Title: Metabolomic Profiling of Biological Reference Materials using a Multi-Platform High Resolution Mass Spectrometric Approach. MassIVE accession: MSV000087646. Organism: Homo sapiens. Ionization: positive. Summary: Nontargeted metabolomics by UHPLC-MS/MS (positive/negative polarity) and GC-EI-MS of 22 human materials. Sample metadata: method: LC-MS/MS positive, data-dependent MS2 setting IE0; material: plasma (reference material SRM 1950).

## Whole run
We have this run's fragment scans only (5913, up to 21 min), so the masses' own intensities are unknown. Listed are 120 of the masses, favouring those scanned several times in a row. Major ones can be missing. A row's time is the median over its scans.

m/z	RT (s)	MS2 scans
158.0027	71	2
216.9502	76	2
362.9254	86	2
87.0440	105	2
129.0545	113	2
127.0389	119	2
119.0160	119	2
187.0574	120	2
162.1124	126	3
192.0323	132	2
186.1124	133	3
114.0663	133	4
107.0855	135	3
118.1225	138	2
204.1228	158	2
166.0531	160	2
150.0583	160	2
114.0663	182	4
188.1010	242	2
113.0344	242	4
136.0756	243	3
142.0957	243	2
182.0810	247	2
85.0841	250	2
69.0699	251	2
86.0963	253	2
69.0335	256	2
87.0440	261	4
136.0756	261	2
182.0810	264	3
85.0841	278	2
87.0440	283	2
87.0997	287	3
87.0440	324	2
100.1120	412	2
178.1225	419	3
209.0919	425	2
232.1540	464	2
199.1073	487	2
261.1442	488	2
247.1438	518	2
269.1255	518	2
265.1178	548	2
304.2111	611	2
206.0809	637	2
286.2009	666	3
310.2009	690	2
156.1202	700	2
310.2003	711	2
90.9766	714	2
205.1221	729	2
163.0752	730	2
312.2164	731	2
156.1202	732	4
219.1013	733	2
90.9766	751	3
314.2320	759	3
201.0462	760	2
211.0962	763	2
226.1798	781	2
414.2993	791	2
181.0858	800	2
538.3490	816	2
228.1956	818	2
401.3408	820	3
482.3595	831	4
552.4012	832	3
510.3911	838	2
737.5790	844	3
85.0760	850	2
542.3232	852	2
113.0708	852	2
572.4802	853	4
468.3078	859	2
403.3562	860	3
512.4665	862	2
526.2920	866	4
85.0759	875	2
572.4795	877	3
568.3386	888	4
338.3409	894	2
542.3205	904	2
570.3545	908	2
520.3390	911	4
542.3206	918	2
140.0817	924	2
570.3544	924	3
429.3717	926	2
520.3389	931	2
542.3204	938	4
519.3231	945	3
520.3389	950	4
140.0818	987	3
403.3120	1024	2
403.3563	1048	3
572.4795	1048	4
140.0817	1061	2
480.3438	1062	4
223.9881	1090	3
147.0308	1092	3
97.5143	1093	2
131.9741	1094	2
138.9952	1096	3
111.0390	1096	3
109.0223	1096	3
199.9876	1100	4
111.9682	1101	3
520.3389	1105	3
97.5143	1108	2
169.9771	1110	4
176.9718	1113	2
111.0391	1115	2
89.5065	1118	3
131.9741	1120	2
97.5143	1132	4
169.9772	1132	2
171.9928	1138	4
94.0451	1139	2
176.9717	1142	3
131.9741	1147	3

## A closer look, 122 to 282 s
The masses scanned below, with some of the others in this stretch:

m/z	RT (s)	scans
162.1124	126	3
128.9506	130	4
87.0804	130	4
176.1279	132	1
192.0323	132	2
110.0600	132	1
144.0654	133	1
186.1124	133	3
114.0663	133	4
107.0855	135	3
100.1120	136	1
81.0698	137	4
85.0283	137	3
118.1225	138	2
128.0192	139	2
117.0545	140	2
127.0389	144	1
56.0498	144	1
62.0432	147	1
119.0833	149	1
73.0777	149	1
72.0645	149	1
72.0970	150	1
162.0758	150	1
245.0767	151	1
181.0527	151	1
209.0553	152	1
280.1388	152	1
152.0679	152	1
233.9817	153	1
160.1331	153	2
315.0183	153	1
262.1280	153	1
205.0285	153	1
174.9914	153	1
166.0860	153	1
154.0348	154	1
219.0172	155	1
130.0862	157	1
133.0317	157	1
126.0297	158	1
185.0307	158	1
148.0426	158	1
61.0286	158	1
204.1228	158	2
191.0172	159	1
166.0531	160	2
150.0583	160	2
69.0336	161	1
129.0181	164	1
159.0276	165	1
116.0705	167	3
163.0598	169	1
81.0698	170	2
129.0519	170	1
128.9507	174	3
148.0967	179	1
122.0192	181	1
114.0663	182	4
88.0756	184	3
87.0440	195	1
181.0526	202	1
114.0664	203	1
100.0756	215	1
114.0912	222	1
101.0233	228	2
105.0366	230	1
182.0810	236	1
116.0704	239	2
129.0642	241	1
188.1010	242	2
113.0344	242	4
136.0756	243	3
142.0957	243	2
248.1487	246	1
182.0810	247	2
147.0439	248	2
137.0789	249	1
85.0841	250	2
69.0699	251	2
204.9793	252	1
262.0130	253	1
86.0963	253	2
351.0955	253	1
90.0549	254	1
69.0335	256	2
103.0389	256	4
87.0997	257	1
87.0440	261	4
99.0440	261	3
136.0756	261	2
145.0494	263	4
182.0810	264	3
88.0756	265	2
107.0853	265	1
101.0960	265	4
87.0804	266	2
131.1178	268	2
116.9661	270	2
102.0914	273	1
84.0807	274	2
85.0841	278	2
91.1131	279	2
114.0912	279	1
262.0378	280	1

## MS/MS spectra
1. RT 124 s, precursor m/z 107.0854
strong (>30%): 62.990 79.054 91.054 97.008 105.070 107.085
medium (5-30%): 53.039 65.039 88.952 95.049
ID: Ion formula C8H11+; adduct and structure open.

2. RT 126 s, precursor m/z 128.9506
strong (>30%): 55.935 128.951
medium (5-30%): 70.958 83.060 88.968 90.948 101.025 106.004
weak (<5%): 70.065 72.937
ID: Reads as inorganic or metal-containing ion. Confidence 0.80.

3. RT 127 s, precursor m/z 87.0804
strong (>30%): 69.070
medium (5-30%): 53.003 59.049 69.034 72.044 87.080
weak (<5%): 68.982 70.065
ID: C5H11O+; most likely C5H10O as [M+H]+. No structure assigned. This scan alone may not settle the call. Confidence 0.92.
Fragment ions:
- 59.049 C3H7O+ (loss of C2H4)
- 69.070 C5H9+ (loss of H2O)
- 87.080 C5H11O+ (precursor)
Possible structures for C5H10O [M+H]+ (probability):
- 31% Cyclopentanol, OC1CCCC1
- 5% 2-methyl-3-buten-2-ol, C=CC(C)(C)O
- 64% not listed

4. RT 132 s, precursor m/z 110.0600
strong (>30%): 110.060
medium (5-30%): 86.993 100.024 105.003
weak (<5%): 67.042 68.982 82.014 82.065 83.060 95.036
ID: Ion formula C6H8NO+; adduct and structure open.

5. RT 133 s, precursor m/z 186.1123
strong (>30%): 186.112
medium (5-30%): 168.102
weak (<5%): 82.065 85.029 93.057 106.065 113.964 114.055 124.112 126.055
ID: Likely Ecgonine, CN1C2CCC1C(C(=O)O)C(O)C2 (C9H15NO3, [M+H]+). Confidence 0.73.
Fragment ions:
- 85.029 C4H5O2+
- 106.065 C7H8N+
- 114.055 C5H8NO2+ (loss of C4H8O)
- 124.112 C8H14N+ (loss of CH2O3)
- 126.055 C6H8NO2+ (loss of C3H8O)
- 168.102 C9H14NO2+ (loss of H2O)
- 186.112 C9H16NO3+ (precursor)
Possible structures for C9H15NO3 [M+H]+ (probability):
- 73% Ecgonine, CN1C2CCC1C(C(=O)O)C(O)C2
- 27% not listed

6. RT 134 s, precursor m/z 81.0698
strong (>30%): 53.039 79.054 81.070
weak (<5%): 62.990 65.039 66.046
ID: Ion formula C6H9+; adduct and structure open.

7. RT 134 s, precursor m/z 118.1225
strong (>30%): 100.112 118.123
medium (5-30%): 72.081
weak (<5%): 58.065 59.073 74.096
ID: Likely N,N-Diethylethanolamine, CCN(CC)CCO (C6H15NO, [M+H]+). Confidence 0.74.
Fragment ions:
- 58.065 C3H8N+ (loss of C3H8O)
- 72.081 C4H10N+ (loss of C2H6O)
- 74.096 C4H12N+ (loss of C2H4O)
- 100.112 C6H14N+ (loss of H2O)
- 118.123 C6H16NO+ (precursor)
Possible structures for C6H15NO [M+H]+ (probability):
- 74% N,N-Diethylethanolamine, CCN(CC)CCO
- 26% not listed

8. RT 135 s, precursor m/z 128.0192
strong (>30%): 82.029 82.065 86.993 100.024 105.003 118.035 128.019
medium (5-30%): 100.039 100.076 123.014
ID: Probably not a sample metabolite as such: magnesium adduct ion, MgC3H6NO3+. Confidence 0.67.

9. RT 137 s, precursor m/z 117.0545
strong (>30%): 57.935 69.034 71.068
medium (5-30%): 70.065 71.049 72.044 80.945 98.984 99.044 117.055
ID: Neutral losses: H2O to 99.044, CH2O2 to 71.049. By mass alone: 99.044 C5H7O2+, 72.044 C3H6NO+, 71.049 C4H7O+, 69.034 C4H5O+.

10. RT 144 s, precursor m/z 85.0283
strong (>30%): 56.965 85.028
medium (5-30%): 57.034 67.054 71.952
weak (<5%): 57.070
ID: C4H5O2+; most likely C4H4O2 as [M+H]+. No structure assigned.

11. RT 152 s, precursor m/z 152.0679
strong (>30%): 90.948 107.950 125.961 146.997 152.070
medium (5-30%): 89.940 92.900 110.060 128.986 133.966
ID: Ion formula C6H11NNaO2+; adduct and structure open. This ion alone may not settle the call.

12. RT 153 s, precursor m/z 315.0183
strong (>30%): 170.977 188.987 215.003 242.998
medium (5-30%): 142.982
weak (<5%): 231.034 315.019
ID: Tentative formulas, best first: C14H13Cl2O4+, score 0.19.

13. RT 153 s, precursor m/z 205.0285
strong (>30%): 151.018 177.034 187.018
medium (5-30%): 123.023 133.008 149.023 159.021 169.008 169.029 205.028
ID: Neutral losses: H2O to 187.018, CO to 177.034.

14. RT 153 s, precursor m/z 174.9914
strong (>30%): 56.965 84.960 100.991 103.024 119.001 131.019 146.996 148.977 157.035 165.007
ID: Probably not a sample metabolite as such: calcium adduct ion, CaC4H7O5+. Confidence 0.50.

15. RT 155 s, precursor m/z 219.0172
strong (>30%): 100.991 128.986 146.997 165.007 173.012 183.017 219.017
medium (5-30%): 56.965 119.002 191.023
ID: Probably not a sample metabolite as such: calcium adduct ion, CaC6H11O6+. Confidence 0.89.

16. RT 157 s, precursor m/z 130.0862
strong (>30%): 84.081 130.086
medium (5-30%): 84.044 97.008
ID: Tentatively Pipecolic acid, O=C(O)C1CCCCN1 (C6H11NO2, [M+H]+). Confidence 0.69.
Fragment ions:
- 84.044 C4H6NO+ (loss of C2H6O)
- 84.081 C5H10N+ (loss of CH2O2)
- 130.086 C6H12NO2+ (precursor)
Possible structures for C6H11NO2 [M+H]+ (probability):
- 69% Pipecolic acid, O=C(O)C1CCCCN1
- 31% not listed

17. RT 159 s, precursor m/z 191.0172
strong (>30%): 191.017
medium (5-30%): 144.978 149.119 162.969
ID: Ion formula C5H4N4NaO3+; adduct and structure open. This ion alone may not settle the call.

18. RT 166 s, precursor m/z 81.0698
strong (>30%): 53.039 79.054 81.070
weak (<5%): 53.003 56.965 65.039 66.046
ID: Ion formula C6H9+; adduct and structure open.

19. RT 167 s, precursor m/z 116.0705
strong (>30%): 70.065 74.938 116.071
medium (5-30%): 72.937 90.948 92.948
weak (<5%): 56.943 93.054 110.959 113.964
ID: Likely Proline, O=C(O)C1CCCN1 (C5H9NO2, [M+H]+). Confidence 0.82.
Fragment ions:
- 70.065 C4H8N+ pyrrolinium (proline/pyrrolidine immonium)
- 116.071 C5H10NO2+ (precursor)
Possible structures for C5H9NO2 [M+H]+ (probability):
- 82% Proline, O=C(O)C1CCCN1
- 18% not listed

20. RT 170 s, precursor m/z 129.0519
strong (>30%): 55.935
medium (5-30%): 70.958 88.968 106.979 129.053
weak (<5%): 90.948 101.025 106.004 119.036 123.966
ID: Best ion formula, uncertain: C4H10NaO3+. The call may need more than this one scan. Much of the strong signal is not assigned to this ion.

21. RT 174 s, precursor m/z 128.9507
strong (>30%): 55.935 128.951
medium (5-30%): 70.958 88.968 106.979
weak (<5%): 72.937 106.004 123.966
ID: Reads as inorganic or metal-containing ion. Confidence 0.80.

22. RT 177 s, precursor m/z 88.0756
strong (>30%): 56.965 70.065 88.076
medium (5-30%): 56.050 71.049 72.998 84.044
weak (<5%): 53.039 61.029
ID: Best ion formula, uncertain: C4H10NO+. Possibly formed in the source. Confidence 0.86.
Fragment ions:
- 53.039 C4H5+ (loss of H2O + NH3)
- 56.050 C3H6N+ (loss of CH4O)
- 70.065 C4H8N+ (loss of H2O)
- 71.049 C4H7O+ (loss of NH3)
- 88.076 C4H10NO+ (precursor)

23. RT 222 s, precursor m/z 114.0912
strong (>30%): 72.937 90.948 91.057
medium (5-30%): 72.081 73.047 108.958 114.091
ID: Ion formula C6H12NO+; adduct and structure open. This ion alone may not settle the call. Much of the strong signal is not assigned to this ion.

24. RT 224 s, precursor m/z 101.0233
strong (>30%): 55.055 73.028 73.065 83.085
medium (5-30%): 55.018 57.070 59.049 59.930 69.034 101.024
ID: Best ion formula, uncertain: C4H5O3+. Much of the strong signal is not assigned to this ion.

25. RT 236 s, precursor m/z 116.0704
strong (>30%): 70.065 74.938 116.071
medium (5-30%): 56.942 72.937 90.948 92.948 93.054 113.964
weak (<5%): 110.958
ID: Likely Proline, O=C(O)C1CCCN1 (C5H9NO2, [M+H]+).

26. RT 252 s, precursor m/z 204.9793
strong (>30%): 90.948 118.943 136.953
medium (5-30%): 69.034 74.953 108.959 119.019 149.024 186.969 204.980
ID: Reads as inorganic or metal-containing ion. Confidence 0.80.

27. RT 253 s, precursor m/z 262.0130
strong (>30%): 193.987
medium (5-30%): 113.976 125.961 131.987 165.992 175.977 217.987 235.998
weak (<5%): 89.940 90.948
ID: Reads as inorganic or metal-containing ion. Confidence 0.80.

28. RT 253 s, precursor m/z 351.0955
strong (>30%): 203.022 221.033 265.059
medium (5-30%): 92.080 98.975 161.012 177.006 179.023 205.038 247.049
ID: Probably not a sample metabolite as such: calcium adduct ion, CaC12H23O9+. Confidence 0.80.

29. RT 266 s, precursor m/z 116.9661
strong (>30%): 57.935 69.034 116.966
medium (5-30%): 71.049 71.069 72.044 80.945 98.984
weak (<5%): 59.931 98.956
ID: Reads as inorganic or metal-containing ion. Confidence 0.80.

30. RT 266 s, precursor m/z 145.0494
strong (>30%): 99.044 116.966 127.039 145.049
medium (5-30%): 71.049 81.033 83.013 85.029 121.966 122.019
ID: Ion formula C6H9O4+; adduct and structure open. Confidence 1.00.
Fragment ions:
- 71.049 C4H7O+ (loss of C2H2O3)
- 81.033 C5H5O+ (loss of CH2O2 + H2O)
- 83.013 C4H3O2+ (loss of C2H6O2)
- 85.029 C4H5O2+ (loss of C2H4O2)
- 99.044 C5H7O2+ (loss of CH2O2)
- 127.039 C6H7O3+ (loss of H2O)
- 145.049 C6H9O4+ (precursor)

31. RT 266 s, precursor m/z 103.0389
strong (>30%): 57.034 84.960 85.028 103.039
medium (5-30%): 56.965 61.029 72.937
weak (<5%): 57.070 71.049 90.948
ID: C4H7O3+; most likely C4H6O3 as [M+H]+. No structure assigned. Confidence 0.99.
Fragment ions:
- 57.034 C3H5O+ (loss of CH2O2)
- 61.029 C2H5O2+ (loss of C2H2O)
- 85.028 C4H5O2+ (loss of H2O)
- 103.039 C4H7O3+ (precursor)
Possible structures for C4H6O3 [M+H]+ (probability):
- 9% Acetoacetic acid, CC(=O)CC(=O)O
- 6% O=C1CC(O)CO1
- 5% 3,4-dihydroxybut-3-en-2-one, CC(=O)C(O)=CO
- 80% not listed

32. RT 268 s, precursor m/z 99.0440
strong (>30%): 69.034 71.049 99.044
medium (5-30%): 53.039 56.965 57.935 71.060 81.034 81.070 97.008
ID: Ion formula C5H7O2+; adduct and structure open. Confidence 0.99.
Fragment ions:
- 53.039 C4H5+ (loss of CH2O2)
- 69.034 C4H5O+ (loss of CH2O)
- 71.049 C4H7O+ (loss of CO)
- 81.034 C5H5O+ (loss of H2O)
- 99.044 C5H7O2+ (precursor)

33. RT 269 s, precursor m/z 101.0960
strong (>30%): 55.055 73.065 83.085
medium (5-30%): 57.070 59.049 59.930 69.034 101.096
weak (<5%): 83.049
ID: C6H13O+; most likely C6H12O as [M+H]+. No structure assigned. Confidence 0.79.
Fragment ions:
- 55.055 C4H7+ (loss of C2H6O)
- 57.070 C4H9+ (loss of C2H4O)
- 59.049 C3H7O+ (loss of C3H6)
- 73.065 C4H9O+ (loss of C2H4)
- 83.085 C6H11+ (loss of H2O)
- 101.096 C6H13O+ (precursor)

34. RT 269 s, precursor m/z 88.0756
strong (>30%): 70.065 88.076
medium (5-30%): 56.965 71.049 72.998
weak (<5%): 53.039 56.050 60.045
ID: Ion formula C4H10NO+; adduct and structure open. Possibly formed in the source. Confidence 1.00.
Fragment ions:
- 53.039 C4H5+ (loss of H2O + NH3)
- 56.050 C3H6N+ (loss of CH4O)
- 60.045 C2H6NO+ (loss of C2H4)
- 70.065 C4H8N+ (loss of H2O)
- 71.049 C4H7O+ (loss of NH3)
- 88.076 C4H10NO+ (precursor)

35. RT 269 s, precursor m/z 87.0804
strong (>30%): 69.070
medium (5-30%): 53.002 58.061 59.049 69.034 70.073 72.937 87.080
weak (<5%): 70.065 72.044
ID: C5H11O+; most likely C5H10O as [M+H]+. No structure assigned. Confidence 0.99.
Fragment ions:
- 59.049 C3H7O+ (loss of C2H4)
- 69.070 C5H9+ (loss of H2O)
- 87.080 C5H11O+ (precursor)
Possible structures for C5H10O [M+H]+ (probability):
- 18% Cyclopentanol, OC1CCCC1
- 10% Isoprenol, C=C(C)CCO
- 6% 2-methyl-3-buten-2-ol, C=CC(C)(C)O
- 5% Pentanal, CCCCC=O
- 4% 4-penten-2-ol, C=CCC(C)O
- 57% not listed

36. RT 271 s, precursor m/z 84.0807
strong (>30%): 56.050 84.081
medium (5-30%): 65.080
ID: Ion formula C5H10N+; adduct and structure open. Confidence 1.00.
Fragment ions:
- 56.050 C3H6N+ (loss of C2H4)
- 84.081 C5H10N+ (precursor)
Possible structures for C5H9N [M+H]+ (probability):
- 7% Pentanenitrile, CCCCC#N
- 5% 2-Methylbutyronitrile, CCC(C)C#N
- 88% not listed

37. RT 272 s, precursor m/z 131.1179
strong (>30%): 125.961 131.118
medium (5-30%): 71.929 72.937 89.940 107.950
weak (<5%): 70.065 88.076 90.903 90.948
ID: Ion formula C6H15N2O+; adduct and structure open.

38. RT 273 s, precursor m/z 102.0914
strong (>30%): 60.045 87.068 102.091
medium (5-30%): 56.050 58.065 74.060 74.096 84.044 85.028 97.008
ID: Ion formula C5H12NO+; adduct and structure open. Confidence 1.00.
Fragment ions:
- 56.050 C3H6N+ (loss of C2H6O)
- 58.065 C3H8N+ (loss of C2H4O)
- 60.045 C2H6NO+ (loss of C3H6)
- 74.060 C3H8NO+ (loss of C2H4)
- 74.096 C4H12N+ (loss of CO)
- 102.091 C5H12NO+ (precursor)

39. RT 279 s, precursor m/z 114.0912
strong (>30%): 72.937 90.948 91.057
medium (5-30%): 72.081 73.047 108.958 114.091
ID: Ion formula C6H12NO+; adduct and structure open. This ion alone may not settle the call. Much of the strong signal is not assigned to this ion.

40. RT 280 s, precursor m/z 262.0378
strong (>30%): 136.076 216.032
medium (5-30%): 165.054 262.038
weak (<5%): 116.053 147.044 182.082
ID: Likely tyrosine O-sulfate, NC(Cc1ccc(OS(=O)(=O)O)cc1)C(=O)O (C9H11NO6S, [M+H]+). Confidence 0.75.
Fragment ions:
- 136.076 C8H10NO+ tyrosine immonium
- 165.054 C9H9O3+ (loss of H3NO3S)
- 216.032 C8H10NO4S+ (loss of CH2O2)
- 262.038 C9H12NO6S+ (precursor)
Possible structures for C9H11NO6S [M+H]+ (probability):
- 75% tyrosine O-sulfate, NC(Cc1ccc(OS(=O)(=O)O)cc1)C(=O)O
- 25% not listed

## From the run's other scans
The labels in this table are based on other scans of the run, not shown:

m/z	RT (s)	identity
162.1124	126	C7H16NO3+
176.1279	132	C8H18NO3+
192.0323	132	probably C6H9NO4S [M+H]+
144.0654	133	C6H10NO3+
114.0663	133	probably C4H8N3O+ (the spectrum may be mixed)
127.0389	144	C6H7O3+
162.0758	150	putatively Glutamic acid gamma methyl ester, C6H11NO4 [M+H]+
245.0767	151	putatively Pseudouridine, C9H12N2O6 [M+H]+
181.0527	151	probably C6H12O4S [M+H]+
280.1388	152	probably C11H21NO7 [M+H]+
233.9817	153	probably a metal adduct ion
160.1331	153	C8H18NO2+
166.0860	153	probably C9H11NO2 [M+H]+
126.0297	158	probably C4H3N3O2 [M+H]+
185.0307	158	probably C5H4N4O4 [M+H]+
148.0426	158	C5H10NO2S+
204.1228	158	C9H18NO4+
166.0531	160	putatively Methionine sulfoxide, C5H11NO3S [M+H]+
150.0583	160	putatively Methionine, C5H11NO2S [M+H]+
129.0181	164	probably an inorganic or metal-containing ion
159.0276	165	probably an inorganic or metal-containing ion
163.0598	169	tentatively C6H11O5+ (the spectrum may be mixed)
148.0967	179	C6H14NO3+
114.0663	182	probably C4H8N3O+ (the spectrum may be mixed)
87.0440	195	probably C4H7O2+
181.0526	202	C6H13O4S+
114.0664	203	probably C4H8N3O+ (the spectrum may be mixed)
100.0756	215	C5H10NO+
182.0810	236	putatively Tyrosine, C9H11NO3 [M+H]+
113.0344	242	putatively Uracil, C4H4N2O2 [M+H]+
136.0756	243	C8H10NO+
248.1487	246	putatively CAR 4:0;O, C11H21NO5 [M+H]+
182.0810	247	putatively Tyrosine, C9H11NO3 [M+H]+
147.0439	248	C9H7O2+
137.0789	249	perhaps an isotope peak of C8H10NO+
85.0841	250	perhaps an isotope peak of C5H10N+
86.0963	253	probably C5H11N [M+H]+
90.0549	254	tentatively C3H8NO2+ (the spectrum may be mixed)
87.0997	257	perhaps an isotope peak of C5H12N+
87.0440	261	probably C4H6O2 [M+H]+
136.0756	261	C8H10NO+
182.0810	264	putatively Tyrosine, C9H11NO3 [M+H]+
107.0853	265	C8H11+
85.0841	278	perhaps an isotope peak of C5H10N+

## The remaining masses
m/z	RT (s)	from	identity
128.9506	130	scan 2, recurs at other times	probably an inorganic or metal-containing ion (perhaps background, or a peak's tail)
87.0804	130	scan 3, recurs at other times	probably C5H10O [M+H]+ (perhaps background, or a peak's tail)
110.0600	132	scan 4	probably C6H8NO+
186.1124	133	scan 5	likely Ecgonine, C9H15NO3 [M+H]+
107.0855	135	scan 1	probably C8H11+
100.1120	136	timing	probably [M+H-H2O]+ of the molecule that gives 118.1225 (likely N,N-Diethylethanolamine), usually a lab contaminant
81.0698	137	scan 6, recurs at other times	probably C6H9+ (perhaps background, or a peak's tail)
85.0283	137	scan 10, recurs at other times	probably C4H4O2 [M+H]+ (perhaps background, or a peak's tail)
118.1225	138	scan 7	likely N,N-Diethylethanolamine, C6H15NO [M+H]+, usually a lab contaminant
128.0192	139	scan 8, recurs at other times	probably a magnesium adduct ion (perhaps background, or a peak's tail)
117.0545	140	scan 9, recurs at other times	no label (perhaps background, or a peak's tail)
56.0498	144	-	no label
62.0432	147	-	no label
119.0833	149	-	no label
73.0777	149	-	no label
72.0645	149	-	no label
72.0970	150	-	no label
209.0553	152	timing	probably [M+H-2H2O]+ of the molecule that gives 245.0767 (putatively Pseudouridine)
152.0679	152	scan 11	probably C6H11NNaO2+
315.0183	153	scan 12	no label
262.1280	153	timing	probably [M+H-H2O]+ of the molecule that gives 280.1388 (C11H21NO7)
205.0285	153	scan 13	no label
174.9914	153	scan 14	probably a calcium adduct ion
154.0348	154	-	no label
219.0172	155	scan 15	probably a calcium adduct ion
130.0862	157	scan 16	tentatively Pipecolic acid, C6H11NO2 [M+H]+
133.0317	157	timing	probably [M+H-NH3]+ of the molecule that gives 150.0583 (putatively Methionine)
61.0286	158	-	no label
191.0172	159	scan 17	probably C5H4N4NaO3+
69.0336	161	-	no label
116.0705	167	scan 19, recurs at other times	likely Proline, C5H9NO2 [M+H]+ (perhaps background, or a peak's tail)
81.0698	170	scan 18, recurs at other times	probably C6H9+ (perhaps background, or a peak's tail)
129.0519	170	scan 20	tentatively C4H10NaO3+ (the spectrum may be mixed)
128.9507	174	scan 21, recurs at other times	probably an inorganic or metal-containing ion (perhaps background, or a peak's tail)
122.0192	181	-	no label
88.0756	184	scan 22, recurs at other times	tentatively C4H10NO+ (perhaps background, or a peak's tail)
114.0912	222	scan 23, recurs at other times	probably C6H12NO+ (the spectrum may be mixed) (perhaps background, or a peak's tail)
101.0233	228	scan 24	tentatively C4H5O3+ (the spectrum may be mixed)
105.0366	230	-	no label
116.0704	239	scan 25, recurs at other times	likely Proline, C5H9NO2 [M+H]+ (perhaps background, or a peak's tail)
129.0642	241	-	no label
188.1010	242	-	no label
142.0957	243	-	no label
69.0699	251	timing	probably [M+H-NH3]+ of the molecule that gives 86.0963 (C5H11N)
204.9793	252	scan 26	probably an inorganic or metal-containing ion
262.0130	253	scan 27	probably an inorganic or metal-containing ion
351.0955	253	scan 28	probably a calcium adduct ion
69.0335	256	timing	probably [M+H-H2O]+ of the molecule that gives 87.0440 (C4H6O2)
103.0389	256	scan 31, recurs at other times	probably C4H6O3 [M+H]+ (perhaps background, or a peak's tail)
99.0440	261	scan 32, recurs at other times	C5H7O2+ (perhaps background, or a peak's tail)
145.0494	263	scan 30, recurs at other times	C6H9O4+ (perhaps background, or a peak's tail)
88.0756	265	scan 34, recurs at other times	C4H10NO+ (perhaps background, or a peak's tail)
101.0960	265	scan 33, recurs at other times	probably C6H12O [M+H]+ (perhaps background, or a peak's tail)
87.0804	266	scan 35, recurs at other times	probably C5H10O [M+H]+ (perhaps background, or a peak's tail)
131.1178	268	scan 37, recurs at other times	probably C6H15N2O+ (perhaps background, or a peak's tail)
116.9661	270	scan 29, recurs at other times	probably an inorganic or metal-containing ion (perhaps background, or a peak's tail)
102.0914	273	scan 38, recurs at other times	C5H12NO+ (perhaps background, or a peak's tail)
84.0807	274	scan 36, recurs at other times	C5H10N+ (perhaps background, or a peak's tail)
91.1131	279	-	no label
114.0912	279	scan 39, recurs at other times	probably C6H12NO+ (the spectrum may be mixed) (perhaps background, or a peak's tail)
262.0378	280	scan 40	likely tyrosine O-sulfate, C9H11NO6S [M+H]+

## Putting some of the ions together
- At 138 s, 2 masses probably come from one molecule, likely N,N-Diethylethanolamine (C6H15NO), usually a lab contaminant: 118.1225 [M+H]+ and 100.1120 [M+H-H2O]+.
- At 151 s, 2 masses probably come from one molecule, putatively Pseudouridine (C9H12N2O6): 245.0767 [M+H]+ and 209.0553 [M+H-2H2O]+.
- At 152 s, 2 masses probably come from one molecule, C11H21NO7: 280.1388 [M+H]+ and 262.1280 [M+H-H2O]+.
- At 160 s, 2 masses probably come from one molecule, putatively Methionine (C5H11NO2S): 150.0583 [M+H]+ and 133.0317 [M+H-NH3]+.
- At 253 s, 2 masses probably come from one molecule, C5H11N: 86.0963 [M+H]+ and 69.0699 [M+H-NH3]+.
- At 261 s, 2 masses probably come from one molecule, C4H6O2: 87.0440 [M+H]+ and 69.0335 [M+H-H2O]+.